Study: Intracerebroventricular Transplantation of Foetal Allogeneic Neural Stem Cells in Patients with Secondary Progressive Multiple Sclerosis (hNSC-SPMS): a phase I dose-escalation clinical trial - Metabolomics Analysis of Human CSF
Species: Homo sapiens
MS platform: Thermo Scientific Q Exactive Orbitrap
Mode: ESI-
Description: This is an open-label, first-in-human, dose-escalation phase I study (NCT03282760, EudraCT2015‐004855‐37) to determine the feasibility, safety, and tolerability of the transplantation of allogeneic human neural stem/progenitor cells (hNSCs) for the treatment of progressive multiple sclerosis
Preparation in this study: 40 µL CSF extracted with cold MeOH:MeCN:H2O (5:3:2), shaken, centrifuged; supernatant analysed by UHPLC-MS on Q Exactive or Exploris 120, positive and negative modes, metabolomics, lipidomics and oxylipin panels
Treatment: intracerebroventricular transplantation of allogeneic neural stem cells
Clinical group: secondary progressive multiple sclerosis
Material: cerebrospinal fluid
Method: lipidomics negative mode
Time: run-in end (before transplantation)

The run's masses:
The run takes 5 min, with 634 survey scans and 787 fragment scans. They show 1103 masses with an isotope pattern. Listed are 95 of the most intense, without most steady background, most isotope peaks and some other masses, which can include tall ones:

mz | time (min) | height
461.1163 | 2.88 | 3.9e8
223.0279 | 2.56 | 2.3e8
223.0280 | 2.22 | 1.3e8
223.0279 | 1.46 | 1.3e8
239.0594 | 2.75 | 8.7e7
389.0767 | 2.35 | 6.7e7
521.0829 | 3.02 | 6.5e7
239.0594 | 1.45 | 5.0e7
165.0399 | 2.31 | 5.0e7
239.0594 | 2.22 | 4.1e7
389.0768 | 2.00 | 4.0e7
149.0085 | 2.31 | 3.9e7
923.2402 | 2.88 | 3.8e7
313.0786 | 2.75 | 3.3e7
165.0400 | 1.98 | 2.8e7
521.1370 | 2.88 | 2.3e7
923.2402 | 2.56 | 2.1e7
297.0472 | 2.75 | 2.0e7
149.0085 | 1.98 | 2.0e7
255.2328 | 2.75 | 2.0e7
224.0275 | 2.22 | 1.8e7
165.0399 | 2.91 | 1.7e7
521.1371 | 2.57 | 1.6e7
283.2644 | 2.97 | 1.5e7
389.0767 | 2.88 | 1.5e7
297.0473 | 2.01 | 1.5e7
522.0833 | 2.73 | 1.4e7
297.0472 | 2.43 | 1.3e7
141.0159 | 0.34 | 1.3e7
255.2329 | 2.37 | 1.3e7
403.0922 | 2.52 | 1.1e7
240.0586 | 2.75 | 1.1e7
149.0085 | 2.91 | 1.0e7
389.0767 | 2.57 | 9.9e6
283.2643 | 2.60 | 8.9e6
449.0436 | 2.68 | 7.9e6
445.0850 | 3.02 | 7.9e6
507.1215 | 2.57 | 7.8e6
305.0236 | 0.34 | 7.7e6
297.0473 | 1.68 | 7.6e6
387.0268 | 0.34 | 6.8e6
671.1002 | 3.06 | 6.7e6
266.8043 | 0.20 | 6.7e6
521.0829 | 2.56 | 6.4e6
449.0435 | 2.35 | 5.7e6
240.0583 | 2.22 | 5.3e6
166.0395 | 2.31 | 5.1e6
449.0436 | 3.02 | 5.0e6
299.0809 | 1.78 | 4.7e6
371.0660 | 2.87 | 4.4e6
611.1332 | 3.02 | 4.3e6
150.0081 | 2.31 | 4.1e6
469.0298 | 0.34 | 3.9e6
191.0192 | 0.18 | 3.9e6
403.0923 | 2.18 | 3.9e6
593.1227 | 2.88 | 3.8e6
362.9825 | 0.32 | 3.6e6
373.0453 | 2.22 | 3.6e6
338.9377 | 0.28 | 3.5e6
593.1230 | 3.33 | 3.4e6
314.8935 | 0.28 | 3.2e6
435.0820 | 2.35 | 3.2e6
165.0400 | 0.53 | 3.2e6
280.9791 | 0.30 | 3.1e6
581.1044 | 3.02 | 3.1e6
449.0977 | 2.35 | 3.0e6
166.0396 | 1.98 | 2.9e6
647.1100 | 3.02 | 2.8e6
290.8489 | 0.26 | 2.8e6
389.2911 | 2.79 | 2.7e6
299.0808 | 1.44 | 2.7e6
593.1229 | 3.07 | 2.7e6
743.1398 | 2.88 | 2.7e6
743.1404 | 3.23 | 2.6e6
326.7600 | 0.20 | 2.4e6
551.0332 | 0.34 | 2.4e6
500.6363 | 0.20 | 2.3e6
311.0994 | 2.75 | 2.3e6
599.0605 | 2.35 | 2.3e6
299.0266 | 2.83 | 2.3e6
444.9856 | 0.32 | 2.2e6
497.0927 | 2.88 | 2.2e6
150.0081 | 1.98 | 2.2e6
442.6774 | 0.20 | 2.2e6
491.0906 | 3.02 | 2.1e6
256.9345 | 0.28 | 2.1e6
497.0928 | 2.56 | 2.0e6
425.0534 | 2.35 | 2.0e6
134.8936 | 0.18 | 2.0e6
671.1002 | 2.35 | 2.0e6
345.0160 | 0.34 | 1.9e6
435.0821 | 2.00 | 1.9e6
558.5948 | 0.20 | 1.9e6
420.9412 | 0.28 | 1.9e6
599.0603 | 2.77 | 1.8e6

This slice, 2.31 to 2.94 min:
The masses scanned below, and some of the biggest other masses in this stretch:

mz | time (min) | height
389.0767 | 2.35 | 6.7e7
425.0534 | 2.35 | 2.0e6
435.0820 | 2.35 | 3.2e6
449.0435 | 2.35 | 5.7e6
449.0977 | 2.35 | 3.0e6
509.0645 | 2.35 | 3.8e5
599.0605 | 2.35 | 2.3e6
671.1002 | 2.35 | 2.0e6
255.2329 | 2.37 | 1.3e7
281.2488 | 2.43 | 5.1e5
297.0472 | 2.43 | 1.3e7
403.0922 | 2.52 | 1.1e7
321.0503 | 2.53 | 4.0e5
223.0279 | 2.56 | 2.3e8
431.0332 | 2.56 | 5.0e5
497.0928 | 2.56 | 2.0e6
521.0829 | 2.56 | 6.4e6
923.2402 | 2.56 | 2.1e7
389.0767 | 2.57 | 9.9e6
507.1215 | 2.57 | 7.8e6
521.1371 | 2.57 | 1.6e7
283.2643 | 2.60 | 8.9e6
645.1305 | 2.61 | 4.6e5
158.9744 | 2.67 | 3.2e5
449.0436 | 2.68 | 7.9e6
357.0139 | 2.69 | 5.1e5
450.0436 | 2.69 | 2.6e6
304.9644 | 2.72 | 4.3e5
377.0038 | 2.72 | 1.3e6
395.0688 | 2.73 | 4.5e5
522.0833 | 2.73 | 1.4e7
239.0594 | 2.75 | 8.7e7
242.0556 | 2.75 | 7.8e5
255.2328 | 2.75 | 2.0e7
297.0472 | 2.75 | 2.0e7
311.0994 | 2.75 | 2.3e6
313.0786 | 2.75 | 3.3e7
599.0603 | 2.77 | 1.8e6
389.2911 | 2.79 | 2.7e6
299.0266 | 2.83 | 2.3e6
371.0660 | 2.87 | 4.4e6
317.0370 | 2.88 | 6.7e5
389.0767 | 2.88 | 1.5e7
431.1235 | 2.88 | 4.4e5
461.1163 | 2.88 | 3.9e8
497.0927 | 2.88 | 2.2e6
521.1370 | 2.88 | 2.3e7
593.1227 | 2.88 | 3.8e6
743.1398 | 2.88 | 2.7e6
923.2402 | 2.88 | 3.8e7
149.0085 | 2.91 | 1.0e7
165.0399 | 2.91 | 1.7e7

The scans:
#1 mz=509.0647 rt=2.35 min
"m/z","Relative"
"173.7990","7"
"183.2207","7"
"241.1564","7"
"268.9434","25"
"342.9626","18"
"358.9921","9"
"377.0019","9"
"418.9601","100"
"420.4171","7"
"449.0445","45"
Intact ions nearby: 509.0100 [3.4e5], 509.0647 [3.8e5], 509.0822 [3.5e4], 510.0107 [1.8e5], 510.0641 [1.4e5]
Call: Likely inorganic or metal-containing ion. (p = 0.80)

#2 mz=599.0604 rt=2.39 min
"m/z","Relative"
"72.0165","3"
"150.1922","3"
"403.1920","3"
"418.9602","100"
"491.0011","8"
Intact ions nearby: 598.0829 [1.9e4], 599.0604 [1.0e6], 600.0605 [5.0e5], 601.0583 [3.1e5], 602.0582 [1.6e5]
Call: Formula candidates: C27H20O14P-, score 0.13. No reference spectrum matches.

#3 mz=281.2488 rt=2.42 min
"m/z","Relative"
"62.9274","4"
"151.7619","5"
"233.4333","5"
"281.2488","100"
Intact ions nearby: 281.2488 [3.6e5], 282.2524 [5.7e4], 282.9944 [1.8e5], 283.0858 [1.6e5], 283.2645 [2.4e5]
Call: Tentative composition C18H33O2-. This scan alone may not settle the call.

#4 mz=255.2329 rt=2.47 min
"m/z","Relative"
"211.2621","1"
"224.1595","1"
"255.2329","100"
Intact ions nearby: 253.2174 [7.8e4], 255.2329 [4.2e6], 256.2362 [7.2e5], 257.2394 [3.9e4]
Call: Composition C16H31O2-; not identified further. This scan alone may not settle the call.

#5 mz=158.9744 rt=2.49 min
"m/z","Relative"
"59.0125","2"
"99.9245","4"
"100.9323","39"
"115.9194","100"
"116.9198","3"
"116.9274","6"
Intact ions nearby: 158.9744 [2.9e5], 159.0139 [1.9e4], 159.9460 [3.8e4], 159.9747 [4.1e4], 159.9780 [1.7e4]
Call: Likely inorganic or metal-containing ion. (p = 0.80)

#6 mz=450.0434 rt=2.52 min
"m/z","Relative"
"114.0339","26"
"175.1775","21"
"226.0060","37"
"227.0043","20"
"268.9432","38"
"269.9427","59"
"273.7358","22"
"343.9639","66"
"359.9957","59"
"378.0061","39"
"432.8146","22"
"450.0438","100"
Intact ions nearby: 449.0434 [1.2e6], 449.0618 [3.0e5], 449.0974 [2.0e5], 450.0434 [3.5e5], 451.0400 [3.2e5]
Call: Likely inorganic or metal-containing ion. (p = 0.80)

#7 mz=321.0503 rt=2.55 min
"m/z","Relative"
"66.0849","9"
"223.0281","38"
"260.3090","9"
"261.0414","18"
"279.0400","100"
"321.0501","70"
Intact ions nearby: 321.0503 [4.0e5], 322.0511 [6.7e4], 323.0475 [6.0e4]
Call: Mass differences fit C2H2O to 279.0400. Formula candidates: C10H14N2O8P-, score 0.09. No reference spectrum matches.

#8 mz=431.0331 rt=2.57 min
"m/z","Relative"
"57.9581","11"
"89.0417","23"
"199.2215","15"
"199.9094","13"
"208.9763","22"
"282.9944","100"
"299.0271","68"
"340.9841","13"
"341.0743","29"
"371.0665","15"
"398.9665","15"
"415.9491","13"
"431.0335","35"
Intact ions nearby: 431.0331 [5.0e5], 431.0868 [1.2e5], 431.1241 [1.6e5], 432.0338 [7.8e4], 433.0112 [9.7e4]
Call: Formula candidates: C13H19O12S2-, score 0.15; C14H15N4O8S2-, score 0.09. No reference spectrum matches.

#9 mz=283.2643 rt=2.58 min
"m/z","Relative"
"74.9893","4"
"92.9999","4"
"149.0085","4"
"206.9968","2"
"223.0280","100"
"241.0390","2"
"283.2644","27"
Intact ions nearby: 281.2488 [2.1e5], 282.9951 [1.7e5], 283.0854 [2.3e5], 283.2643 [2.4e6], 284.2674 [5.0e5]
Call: Tentative composition C18H35O2-. Much of the strong signal is not assigned to this ion.

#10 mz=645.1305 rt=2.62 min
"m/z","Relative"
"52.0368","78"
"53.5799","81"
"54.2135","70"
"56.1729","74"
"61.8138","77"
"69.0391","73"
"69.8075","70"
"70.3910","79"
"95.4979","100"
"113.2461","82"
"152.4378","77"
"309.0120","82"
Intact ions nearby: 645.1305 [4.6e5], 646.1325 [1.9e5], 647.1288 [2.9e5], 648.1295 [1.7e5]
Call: Tentative composition C26H29O19-. This scan alone may not settle the call. Much of the strong signal is not assigned to this ion.

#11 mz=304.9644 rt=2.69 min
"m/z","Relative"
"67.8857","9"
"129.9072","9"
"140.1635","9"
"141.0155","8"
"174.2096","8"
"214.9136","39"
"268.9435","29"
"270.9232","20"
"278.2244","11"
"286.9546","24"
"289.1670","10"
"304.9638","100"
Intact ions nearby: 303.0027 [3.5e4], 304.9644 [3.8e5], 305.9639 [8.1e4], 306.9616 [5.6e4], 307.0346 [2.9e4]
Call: Likely inorganic or metal-containing ion. (p = 0.80)

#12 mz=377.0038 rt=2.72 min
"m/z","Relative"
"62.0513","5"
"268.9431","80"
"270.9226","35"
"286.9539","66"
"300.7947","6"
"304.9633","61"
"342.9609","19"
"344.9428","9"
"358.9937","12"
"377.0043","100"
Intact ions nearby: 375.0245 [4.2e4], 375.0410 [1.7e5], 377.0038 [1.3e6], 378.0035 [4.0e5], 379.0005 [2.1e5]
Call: Likely inorganic or metal-containing ion. (p = 0.80)

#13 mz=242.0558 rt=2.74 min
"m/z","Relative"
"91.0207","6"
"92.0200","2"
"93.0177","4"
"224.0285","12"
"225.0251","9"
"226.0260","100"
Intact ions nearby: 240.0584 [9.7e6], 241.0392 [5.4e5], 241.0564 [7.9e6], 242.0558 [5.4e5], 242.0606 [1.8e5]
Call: Formula candidates: C12H8N3O3-, score 0.11. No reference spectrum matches.

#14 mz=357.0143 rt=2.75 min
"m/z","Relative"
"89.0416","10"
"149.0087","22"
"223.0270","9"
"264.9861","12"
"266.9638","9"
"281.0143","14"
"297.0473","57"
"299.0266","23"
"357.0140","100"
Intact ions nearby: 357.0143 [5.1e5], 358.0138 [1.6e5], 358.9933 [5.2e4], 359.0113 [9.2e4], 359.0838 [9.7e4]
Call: Formula candidates: C10H13O12S-, score 0.15. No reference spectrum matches.

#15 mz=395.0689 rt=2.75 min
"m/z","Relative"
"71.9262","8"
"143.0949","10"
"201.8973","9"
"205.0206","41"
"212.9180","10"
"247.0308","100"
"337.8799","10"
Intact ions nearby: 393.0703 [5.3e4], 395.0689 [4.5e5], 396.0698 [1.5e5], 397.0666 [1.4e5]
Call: Formula: undetermined. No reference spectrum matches.

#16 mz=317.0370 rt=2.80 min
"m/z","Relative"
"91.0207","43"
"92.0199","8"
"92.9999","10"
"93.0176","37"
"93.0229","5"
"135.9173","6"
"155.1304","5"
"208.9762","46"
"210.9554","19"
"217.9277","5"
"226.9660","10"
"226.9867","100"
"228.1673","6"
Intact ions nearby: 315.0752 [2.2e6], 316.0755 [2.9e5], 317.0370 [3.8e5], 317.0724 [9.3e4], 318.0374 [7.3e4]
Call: Likely inorganic or metal-containing ion. (p = 0.80)

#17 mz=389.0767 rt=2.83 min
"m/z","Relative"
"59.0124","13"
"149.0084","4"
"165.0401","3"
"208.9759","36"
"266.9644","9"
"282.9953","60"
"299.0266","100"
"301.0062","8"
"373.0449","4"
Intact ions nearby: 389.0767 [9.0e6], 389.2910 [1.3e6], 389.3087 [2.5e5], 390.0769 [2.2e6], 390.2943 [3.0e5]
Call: Formula candidates: C13H17N4O8S-, score 0.24. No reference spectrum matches.

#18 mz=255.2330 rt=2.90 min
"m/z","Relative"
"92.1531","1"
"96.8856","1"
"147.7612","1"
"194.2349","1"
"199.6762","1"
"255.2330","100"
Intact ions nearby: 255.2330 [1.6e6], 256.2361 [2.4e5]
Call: Tentative composition C16H31O2-. This scan alone may not settle the call.

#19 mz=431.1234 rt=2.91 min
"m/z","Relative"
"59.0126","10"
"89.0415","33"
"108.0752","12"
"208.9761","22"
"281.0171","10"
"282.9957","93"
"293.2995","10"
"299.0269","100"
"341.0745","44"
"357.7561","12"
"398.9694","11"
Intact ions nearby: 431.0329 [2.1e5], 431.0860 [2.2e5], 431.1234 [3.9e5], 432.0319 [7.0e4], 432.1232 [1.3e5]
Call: Likely metal adduct ion. (p = 0.53) The spectrum may be mixed.

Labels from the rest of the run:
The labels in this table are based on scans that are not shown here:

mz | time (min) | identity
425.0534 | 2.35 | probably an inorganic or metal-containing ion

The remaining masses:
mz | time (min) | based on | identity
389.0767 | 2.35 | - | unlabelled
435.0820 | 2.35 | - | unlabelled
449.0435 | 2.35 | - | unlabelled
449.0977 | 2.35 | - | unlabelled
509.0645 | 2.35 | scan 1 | probably an inorganic or metal-containing ion
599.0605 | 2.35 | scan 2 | unlabelled
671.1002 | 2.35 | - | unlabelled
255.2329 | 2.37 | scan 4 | probably C16H31O2-
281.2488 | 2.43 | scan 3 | tentatively C18H33O2-
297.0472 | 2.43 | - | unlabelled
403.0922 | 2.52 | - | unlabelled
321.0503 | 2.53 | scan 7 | unlabelled
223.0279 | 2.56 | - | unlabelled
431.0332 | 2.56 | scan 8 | unlabelled
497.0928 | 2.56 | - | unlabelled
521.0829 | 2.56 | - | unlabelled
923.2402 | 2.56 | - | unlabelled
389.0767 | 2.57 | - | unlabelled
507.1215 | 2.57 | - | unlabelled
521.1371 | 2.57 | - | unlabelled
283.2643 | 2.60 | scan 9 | tentatively C18H35O2- (the spectrum may be mixed)
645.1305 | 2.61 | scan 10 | tentatively C26H29O19- (the spectrum may be mixed)
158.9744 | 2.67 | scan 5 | probably an inorganic or metal-containing ion
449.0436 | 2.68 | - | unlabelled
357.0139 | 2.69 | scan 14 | unlabelled
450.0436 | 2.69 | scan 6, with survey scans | probably an isotope peak of 449.0436
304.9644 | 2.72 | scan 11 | probably an inorganic or metal-containing ion
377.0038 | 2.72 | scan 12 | probably an inorganic or metal-containing ion
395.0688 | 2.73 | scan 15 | unlabelled
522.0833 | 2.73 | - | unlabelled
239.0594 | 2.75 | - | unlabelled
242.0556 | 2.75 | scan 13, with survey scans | probably an isotope peak of 240.0586
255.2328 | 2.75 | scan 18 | tentatively C16H31O2-
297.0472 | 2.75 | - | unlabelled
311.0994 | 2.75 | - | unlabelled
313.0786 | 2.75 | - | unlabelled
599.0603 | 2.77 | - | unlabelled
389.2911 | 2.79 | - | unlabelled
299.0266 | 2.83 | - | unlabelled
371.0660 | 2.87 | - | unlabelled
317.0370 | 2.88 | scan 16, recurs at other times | probably an inorganic or metal-containing ion (perhaps background, or a peak's tail)
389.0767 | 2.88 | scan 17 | unlabelled
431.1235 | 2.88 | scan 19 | probably a metal adduct ion
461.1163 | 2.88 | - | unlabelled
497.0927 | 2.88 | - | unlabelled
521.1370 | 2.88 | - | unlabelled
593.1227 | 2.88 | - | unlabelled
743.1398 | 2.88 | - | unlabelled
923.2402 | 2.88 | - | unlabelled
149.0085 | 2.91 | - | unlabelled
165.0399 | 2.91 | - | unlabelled